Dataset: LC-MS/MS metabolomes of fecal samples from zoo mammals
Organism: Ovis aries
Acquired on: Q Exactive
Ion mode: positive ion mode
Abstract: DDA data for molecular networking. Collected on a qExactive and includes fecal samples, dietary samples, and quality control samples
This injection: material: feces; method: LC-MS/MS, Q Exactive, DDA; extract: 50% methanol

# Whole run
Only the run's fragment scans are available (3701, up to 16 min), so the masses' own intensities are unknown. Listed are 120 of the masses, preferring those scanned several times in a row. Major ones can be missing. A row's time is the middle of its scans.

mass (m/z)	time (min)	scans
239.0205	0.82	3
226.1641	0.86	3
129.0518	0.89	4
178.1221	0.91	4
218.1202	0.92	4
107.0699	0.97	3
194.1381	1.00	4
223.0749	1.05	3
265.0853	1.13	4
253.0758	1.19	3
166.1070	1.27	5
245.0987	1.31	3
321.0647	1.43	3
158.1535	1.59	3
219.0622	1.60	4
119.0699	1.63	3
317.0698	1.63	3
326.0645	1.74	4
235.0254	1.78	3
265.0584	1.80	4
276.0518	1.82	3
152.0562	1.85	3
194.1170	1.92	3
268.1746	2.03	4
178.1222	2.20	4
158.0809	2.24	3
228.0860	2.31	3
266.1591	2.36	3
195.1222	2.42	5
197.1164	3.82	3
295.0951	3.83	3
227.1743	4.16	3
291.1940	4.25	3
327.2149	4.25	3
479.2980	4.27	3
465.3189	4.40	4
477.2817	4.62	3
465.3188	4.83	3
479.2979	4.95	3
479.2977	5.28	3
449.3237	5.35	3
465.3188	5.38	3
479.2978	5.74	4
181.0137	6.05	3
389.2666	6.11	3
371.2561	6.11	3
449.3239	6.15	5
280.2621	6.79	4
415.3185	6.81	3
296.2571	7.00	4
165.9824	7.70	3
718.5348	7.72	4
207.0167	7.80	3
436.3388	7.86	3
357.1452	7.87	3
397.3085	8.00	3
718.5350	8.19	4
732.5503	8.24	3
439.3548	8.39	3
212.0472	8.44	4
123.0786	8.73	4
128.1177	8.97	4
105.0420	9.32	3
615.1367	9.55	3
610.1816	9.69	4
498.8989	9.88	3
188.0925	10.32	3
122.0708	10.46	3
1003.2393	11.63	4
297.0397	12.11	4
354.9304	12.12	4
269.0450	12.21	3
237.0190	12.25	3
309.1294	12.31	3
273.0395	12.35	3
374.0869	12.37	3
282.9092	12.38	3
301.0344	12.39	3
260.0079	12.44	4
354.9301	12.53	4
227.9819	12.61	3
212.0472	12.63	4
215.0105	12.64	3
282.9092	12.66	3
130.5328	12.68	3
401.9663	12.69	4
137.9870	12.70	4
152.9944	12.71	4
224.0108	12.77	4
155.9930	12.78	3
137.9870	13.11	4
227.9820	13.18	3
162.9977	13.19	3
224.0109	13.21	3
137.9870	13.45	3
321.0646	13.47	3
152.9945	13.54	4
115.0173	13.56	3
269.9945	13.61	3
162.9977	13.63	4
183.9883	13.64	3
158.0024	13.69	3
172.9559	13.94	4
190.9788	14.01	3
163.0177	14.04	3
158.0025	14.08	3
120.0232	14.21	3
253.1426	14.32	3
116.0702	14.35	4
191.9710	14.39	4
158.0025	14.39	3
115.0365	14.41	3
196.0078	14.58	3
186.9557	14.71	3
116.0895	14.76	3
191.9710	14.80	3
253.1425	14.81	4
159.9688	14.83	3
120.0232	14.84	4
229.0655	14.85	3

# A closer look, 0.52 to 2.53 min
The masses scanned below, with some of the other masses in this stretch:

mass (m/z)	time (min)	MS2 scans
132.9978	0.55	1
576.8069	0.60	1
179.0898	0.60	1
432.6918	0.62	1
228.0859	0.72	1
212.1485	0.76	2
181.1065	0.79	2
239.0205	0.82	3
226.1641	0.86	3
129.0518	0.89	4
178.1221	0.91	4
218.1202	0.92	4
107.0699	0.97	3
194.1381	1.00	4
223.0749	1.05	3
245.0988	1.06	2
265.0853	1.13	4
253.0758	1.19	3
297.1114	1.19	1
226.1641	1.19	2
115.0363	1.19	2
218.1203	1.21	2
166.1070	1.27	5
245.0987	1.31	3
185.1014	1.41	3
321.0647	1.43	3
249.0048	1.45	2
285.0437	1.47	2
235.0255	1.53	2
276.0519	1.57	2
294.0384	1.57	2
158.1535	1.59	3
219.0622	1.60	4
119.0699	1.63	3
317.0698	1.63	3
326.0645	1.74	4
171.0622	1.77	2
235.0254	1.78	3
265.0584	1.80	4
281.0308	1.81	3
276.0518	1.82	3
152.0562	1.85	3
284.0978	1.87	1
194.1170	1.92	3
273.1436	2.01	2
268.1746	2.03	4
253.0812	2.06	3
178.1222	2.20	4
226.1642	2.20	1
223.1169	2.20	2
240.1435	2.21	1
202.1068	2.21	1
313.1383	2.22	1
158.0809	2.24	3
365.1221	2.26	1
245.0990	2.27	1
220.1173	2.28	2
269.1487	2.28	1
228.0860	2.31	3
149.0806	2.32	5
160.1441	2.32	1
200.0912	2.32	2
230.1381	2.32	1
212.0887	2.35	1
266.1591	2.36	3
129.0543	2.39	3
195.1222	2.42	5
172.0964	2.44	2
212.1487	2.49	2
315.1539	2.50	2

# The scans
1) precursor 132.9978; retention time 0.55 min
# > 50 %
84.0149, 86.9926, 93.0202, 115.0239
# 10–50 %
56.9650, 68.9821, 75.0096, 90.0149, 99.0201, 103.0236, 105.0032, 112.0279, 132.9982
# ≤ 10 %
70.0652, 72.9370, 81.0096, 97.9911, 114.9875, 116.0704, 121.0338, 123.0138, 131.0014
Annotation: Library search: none. Formula: undetermined. Losses from the precursor: CO to 105.0032, CH2O2 to 86.9926, CH2O2 + H2O to 68.9821.

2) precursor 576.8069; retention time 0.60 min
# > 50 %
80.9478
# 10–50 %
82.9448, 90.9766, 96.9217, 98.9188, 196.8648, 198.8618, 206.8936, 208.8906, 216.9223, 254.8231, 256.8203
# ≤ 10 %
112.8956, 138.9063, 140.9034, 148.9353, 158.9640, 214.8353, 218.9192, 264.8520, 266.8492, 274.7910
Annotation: Reads as inorganic or metal-containing ion. Confidence 0.65.

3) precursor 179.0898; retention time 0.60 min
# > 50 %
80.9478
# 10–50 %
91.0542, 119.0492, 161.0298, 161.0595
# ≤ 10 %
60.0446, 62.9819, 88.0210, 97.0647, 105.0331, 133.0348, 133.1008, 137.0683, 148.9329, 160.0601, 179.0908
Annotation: Best ion formula, uncertain: C6H12N4NaO+. This ion alone may not settle the call.

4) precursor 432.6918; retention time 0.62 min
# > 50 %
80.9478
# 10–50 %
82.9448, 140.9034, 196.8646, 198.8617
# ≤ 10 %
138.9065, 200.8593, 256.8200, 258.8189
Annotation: Reads as inorganic or metal-containing ion. Confidence 0.80.

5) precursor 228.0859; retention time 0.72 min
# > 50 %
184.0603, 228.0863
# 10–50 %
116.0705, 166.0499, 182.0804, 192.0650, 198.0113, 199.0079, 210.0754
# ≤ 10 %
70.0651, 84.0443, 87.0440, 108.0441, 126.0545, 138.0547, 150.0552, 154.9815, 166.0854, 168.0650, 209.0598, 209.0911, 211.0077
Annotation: C10H14NO5+; most likely C10H13NO5 as [M+H]+. No structure assigned. Confidence 0.85.
Fragment ions:
m/z 70.0651 C4H8N+
m/z 84.0443 C4H6NO+
m/z 87.0440 C4H7O2+
m/z 108.0441 C6H6NO+
m/z 116.0705 C5H10NO2+
m/z 126.0545 C6H8NO2+
m/z 138.0547 C7H8NO2+
m/z 150.0552 C8H8NO2+
m/z 166.0499 C8H8NO3+
m/z 166.0854 C9H12NO2+
m/z 168.0650 C8H10NO3+
m/z 182.0804 C9H12NO3+
m/z 184.0603 C8H10NO4+
m/z 192.0650 C10H10NO3+
m/z 210.0754 C10H12NO4+
m/z 228.0863 C10H14NO5+ (precursor)

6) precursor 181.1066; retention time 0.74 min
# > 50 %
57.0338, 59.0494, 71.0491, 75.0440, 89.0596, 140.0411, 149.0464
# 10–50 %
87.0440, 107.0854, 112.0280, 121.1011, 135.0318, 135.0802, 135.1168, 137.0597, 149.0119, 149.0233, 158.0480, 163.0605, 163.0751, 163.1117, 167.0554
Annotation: C7H17O5+; most likely C7H16O5 as [M+H]+. No structure assigned.

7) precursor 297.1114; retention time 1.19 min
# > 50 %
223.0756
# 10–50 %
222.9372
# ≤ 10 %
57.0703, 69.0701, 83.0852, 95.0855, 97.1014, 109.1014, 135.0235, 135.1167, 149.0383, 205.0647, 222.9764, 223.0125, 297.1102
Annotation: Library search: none. Candidate ion formulas, none certain: C18H17O4+, score 0.56. If C18H17O4+: fragments: 223.0756 C15H11O2+, 95.0855 C7H11+.

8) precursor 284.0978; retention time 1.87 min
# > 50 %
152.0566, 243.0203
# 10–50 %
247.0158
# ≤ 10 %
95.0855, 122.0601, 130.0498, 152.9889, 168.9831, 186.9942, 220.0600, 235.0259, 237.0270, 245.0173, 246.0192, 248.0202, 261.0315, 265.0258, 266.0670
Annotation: Best ion formula, uncertain: C10H14N5O5+. Confidence 0.68.
Fragment ions:
m/z 130.0498 C5H8NO3+
m/z 152.0566 C5H6N5O+
Possible structures for C10H13N5O5 [M+H]+ (probability):
Guanosine, Nc1nc2c(ncn2C2OC(CO)C(O)C2O)c(=O)[nH]1 26%
Crotonoside, Nc1nc(O)nc2c1ncn2C1OC(CO)C(O)C1O 3%
not listed 71%

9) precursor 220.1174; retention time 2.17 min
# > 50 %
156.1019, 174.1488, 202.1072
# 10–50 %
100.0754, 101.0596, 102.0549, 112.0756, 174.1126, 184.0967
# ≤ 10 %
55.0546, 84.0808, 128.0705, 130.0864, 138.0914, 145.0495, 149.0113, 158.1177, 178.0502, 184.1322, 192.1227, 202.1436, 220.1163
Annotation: C9H18NO5+; most likely C9H17NO5 as [M+H]+. No structure assigned. Confidence 0.94.
Fragment ions:
m/z 55.0546 C4H7+
m/z 84.0808 C5H10N+
m/z 100.0754 C5H10NO+
m/z 101.0596 C5H9O2+
m/z 102.0549 C4H8NO2+
m/z 112.0756 C6H10NO+
m/z 128.0705 C6H10NO2+
m/z 130.0864 C6H12NO2+
m/z 138.0914 C8H12NO+
m/z 145.0495 C6H9O4+
m/z 156.1019 C8H14NO2+
m/z 174.1126 C8H16NO3+
m/z 184.0967 C9H14NO3+
m/z 192.1227 C8H18NO4+
m/z 202.1072 C9H16NO4+
m/z 220.1163 C9H18NO5+ (precursor)

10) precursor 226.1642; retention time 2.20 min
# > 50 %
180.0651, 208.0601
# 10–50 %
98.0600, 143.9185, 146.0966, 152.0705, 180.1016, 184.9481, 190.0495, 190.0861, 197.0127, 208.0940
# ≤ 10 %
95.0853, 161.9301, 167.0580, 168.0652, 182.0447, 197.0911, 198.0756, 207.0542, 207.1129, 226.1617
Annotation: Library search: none. Formula: undetermined. Low-mass fragments fit 95.0853 C7H11+.

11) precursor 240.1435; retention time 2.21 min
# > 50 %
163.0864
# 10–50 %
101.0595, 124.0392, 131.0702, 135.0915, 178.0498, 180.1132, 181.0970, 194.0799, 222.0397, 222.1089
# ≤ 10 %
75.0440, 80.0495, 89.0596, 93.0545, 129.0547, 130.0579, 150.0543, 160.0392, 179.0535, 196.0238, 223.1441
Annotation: Best ion formula, uncertain: C9H22NO6+. This scan alone may not settle the call. Much of the strong signal is not assigned to this ion.

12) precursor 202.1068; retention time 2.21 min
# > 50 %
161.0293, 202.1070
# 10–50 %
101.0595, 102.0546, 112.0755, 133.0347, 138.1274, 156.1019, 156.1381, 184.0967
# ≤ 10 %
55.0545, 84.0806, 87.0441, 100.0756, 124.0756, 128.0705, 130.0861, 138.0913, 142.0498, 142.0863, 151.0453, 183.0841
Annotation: Best ion formula, uncertain: C9H16NO4+.

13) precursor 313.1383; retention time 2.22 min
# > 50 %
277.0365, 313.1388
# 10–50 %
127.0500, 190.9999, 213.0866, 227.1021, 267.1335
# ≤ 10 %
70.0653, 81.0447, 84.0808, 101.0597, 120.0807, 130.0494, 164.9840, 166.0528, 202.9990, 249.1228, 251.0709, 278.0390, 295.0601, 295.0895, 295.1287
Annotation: Best ion formula, uncertain: C14H21N2O6+.

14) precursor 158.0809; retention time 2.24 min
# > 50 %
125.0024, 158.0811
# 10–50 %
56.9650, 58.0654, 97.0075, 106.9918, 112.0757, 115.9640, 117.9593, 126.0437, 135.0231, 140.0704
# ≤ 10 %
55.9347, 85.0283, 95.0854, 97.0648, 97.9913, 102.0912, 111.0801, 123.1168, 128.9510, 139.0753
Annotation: Ion formula C7H12NO3+; adduct and structure open. This scan alone may not settle the call.

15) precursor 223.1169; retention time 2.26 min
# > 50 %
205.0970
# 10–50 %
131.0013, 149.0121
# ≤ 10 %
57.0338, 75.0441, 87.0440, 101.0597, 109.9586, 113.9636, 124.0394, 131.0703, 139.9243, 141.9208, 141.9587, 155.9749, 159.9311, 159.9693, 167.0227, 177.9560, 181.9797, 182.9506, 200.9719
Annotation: Best ion formula, uncertain: C9H19O6+. This spectrum alone may not be enough to confirm it. Much of the strong signal is not assigned to this ion.

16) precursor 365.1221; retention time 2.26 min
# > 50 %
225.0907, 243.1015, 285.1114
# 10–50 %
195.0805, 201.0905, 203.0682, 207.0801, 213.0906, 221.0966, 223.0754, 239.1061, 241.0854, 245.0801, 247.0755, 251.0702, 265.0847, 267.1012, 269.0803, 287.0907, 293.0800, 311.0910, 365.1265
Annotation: Best ion formula, uncertain: C18H21O8+. Confidence 0.59.
Fragment ions:
m/z 195.0805 C14H11O+
m/z 201.0905 C13H13O2+
m/z 207.0801 C15H11O+
m/z 213.0906 C14H13O2+
m/z 221.0966 C16H13O+
m/z 223.0754 C15H11O2+
m/z 225.0907 C15H13O2+
m/z 239.1061 C16H15O2+
m/z 241.0854 C15H13O3+
m/z 243.1015 C15H15O3+
m/z 245.0801 C14H13O4+
m/z 247.0755 C17H11O2+
m/z 251.0702 C16H11O3+
m/z 265.0847 C17H13O3+
m/z 267.1012 C17H15O3+
m/z 269.0803 C16H13O4+
m/z 285.1114 C17H17O4+
m/z 287.0907 C16H15O5+
m/z 293.0800 C18H13O4+
m/z 311.0910 C18H15O5+
m/z 365.1265 C18H21O8+ (precursor)

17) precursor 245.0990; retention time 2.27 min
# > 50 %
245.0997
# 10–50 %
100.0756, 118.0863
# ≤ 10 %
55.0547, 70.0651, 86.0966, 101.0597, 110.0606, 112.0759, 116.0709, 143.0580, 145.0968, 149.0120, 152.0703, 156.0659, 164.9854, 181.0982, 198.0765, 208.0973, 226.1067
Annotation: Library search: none. Formula: undetermined. Low-mass fragments fit 101.0597 C5H9O2+, 100.0756 C5H10NO+.

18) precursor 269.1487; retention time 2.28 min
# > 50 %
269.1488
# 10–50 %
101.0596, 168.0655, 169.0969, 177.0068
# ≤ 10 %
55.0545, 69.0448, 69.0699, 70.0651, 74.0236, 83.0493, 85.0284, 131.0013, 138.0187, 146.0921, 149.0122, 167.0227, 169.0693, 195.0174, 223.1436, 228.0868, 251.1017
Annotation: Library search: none. Formula: undetermined. Low-mass fragments fit 169.0969 C8H13N2O2+, 168.0655 C8H10NO3+, 146.0921 C5H12N3O2+, 101.0596 C5H9O2+, 85.0284 C4H5O2+, 83.0493 C5H7O+, 69.0448 C3H5N2+, 55.0545 C4H7+.

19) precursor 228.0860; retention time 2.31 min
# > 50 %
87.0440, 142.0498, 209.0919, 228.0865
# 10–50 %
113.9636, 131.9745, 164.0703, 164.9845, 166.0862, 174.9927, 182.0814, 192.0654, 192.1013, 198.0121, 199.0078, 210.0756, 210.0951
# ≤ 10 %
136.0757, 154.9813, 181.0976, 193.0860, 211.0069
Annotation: Ion formula C10H14NO5+; adduct and structure open. This scan alone may not settle the call. Confidence 0.97.
Fragment ions:
m/z 87.0440 C4H7O2+
m/z 136.0757 C8H10NO+
m/z 142.0498 C6H8NO3+
m/z 164.0703 C9H10NO2+
m/z 166.0862 C9H12NO2+
m/z 182.0814 C9H12NO3+
m/z 192.0654 C10H10NO3+
m/z 210.0756 C10H12NO4+
m/z 228.0865 C10H14NO5+ (precursor)

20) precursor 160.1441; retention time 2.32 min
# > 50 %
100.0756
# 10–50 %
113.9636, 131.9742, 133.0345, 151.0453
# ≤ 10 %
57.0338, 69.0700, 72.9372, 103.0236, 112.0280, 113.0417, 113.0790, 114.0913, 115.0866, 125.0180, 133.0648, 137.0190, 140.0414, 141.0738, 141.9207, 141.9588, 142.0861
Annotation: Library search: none. Formula: undetermined. Low-mass fragments fit 115.0866 C5H11N2O+, 114.0913 C6H12NO+, 100.0756 C5H10NO+.

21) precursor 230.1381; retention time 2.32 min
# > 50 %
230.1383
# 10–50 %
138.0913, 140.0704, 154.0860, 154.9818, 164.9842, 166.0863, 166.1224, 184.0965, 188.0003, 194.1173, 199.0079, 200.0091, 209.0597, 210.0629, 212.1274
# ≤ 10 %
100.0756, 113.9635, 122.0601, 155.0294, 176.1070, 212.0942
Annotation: Best ion formula, uncertain: C11H20NO4+. This spectrum alone may not be enough to confirm it. Confidence 0.64.
Fragment ions:
m/z 100.0756 C5H10NO+
m/z 122.0601 C7H8NO+
m/z 138.0913 C8H12NO+
m/z 140.0704 C7H10NO2+
m/z 154.0860 C8H12NO2+
m/z 166.0863 C9H12NO2+
m/z 166.1224 C10H16NO+
m/z 176.1070 C11H14NO+
m/z 184.0965 C9H14NO3+
m/z 194.1173 C11H16NO2+
m/z 212.1274 C11H18NO3+
m/z 230.1383 C11H20NO4+ (precursor)

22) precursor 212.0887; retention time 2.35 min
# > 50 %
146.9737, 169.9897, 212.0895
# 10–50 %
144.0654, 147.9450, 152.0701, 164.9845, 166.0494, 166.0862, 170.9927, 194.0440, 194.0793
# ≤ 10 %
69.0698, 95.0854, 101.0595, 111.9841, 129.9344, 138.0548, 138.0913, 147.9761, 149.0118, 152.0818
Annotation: Ion formula C8H15NNaO4+; adduct and structure open. This ion alone may not settle the call. Much of the strong signal is not assigned to this ion.

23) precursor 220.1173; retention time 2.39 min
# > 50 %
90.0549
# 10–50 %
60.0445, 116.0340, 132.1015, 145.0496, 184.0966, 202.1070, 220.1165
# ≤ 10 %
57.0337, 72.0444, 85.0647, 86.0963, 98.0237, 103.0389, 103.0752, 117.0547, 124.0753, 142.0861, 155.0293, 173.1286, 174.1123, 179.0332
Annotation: Tentative: pantothenic acid (C9H17NO5, [M+H]+), CC(C)(CO)C(O)C(=O)NCCC(=O)O, or a close isomer.
Fragment ions:
m/z 72.0444 C3H6NO+
m/z 85.0647 C5H9O+
m/z 86.0963 C5H12N+
m/z 90.0549 C3H8NO2+
m/z 98.0237 C4H4NO2+
m/z 103.0752 C5H11O2+
m/z 116.0340 C4H6NO3+
m/z 124.0753 C7H10NO+
m/z 142.0861 C7H12NO2+
m/z 174.1123 C8H16NO3+
m/z 184.0966 C9H14NO3+
m/z 202.1070 C9H16NO4+
m/z 220.1165 C9H18NO5+ (precursor)

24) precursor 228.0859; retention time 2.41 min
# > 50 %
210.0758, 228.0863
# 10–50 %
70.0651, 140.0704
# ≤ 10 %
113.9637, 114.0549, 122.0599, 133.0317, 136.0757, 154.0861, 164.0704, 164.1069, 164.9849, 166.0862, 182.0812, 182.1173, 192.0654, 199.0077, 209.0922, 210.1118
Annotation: Ion formula C10H14NO5+; adduct and structure open. Confidence 0.99.
Fragment ions:
m/z 70.0651 C4H8N+
m/z 114.0549 C5H8NO2+
m/z 122.0599 C7H8NO+
m/z 140.0704 C7H10NO2+
m/z 154.0861 C8H12NO2+
m/z 164.0704 C9H10NO2+
m/z 166.0862 C9H12NO2+
m/z 182.0812 C9H12NO3+
m/z 192.0654 C10H10NO3+
m/z 210.0758 C10H12NO4+
m/z 228.0863 C10H14NO5+ (precursor)

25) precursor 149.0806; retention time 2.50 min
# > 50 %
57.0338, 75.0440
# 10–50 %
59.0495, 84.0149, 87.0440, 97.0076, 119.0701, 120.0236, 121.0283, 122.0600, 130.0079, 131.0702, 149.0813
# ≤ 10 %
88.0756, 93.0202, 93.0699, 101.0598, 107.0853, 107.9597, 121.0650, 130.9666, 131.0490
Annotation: Ion formula C6H13O4+; adduct and structure open. Confidence 0.99.
Fragment ions:
m/z 57.0338 C3H5O+
m/z 59.0495 C3H7O+
m/z 75.0440 C3H7O2+
m/z 87.0440 C4H7O2+
m/z 101.0598 C5H9O2+
m/z 119.0701 C5H11O3+
m/z 131.0702 C6H11O3+
m/z 149.0813 C6H13O4+ (precursor)

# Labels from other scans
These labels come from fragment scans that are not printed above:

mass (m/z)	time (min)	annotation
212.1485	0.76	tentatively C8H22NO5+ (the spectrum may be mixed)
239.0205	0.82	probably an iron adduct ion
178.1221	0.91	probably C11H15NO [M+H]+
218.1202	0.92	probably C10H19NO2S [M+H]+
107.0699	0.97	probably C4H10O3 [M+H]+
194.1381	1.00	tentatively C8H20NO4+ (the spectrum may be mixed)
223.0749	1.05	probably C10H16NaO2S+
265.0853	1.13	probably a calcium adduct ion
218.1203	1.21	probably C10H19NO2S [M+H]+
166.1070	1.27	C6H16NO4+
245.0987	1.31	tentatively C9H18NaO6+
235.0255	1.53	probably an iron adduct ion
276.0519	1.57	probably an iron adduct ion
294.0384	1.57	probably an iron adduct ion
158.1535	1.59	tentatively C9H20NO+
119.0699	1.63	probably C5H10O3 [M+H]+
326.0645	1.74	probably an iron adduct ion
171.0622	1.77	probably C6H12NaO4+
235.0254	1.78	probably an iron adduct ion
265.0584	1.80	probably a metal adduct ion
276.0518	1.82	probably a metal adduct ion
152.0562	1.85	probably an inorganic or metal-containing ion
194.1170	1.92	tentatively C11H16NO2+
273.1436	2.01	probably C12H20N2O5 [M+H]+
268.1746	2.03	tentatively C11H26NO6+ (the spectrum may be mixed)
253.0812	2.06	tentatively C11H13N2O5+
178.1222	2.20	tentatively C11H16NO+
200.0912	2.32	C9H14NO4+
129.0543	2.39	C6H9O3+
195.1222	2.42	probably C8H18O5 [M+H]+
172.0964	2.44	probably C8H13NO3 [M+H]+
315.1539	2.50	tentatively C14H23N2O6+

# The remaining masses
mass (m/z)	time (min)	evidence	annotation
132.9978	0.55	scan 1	not assigned
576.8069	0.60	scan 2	probably an inorganic or metal-containing ion
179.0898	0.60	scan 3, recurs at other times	tentatively C6H12N4NaO+ (perhaps background, or a peak's tail)
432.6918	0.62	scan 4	probably an inorganic or metal-containing ion
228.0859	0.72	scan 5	probably C10H13NO5 [M+H]+
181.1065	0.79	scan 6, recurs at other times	probably C7H16O5 [M+H]+ (perhaps background, or a peak's tail)
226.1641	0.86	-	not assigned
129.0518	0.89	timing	probably [M+Na]+ of the molecule that gives 107.0699 (C4H10O3)
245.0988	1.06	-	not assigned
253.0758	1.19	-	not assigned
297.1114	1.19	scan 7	not assigned
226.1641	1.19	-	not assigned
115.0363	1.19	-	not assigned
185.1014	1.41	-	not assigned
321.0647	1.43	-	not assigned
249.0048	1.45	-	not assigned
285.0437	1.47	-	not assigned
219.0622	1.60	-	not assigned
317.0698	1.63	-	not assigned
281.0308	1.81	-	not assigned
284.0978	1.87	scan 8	tentatively C10H14N5O5+
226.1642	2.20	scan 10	not assigned
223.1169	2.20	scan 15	tentatively C9H19O6+ (the spectrum may be mixed)
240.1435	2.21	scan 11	tentatively C9H22NO6+ (the spectrum may be mixed)
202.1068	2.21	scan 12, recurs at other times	tentatively C9H16NO4+ (perhaps background, or a peak's tail)
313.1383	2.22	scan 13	tentatively C14H21N2O6+
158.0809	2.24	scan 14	probably C7H12NO3+
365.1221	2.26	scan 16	tentatively C18H21O8+
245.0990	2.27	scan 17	not assigned
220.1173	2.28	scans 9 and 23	tentatively pantothenic acid or an isomer, C9H17NO5 [M+H]+
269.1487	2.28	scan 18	not assigned
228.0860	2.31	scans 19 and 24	probably C10H14NO5+
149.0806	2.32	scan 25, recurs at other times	C6H13O4+ (perhaps background, or a peak's tail)
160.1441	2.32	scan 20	not assigned
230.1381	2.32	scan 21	tentatively C11H20NO4+
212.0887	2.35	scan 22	probably C8H15NNaO4+ (the spectrum may be mixed)
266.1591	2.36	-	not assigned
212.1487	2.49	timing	probably [M+NH4]+ of the molecule that gives 195.1222 (C8H18O5)

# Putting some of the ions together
- At 0.97 min, 2 masses probably come from one molecule, C4H10O3: 107.0699 [M+H]+ and 129.0518 [M+Na]+.
- At 2.42 min, 2 masses probably come from one molecule, C8H18O5: 195.1222 [M+H]+ and 212.1487 [M+NH4]+.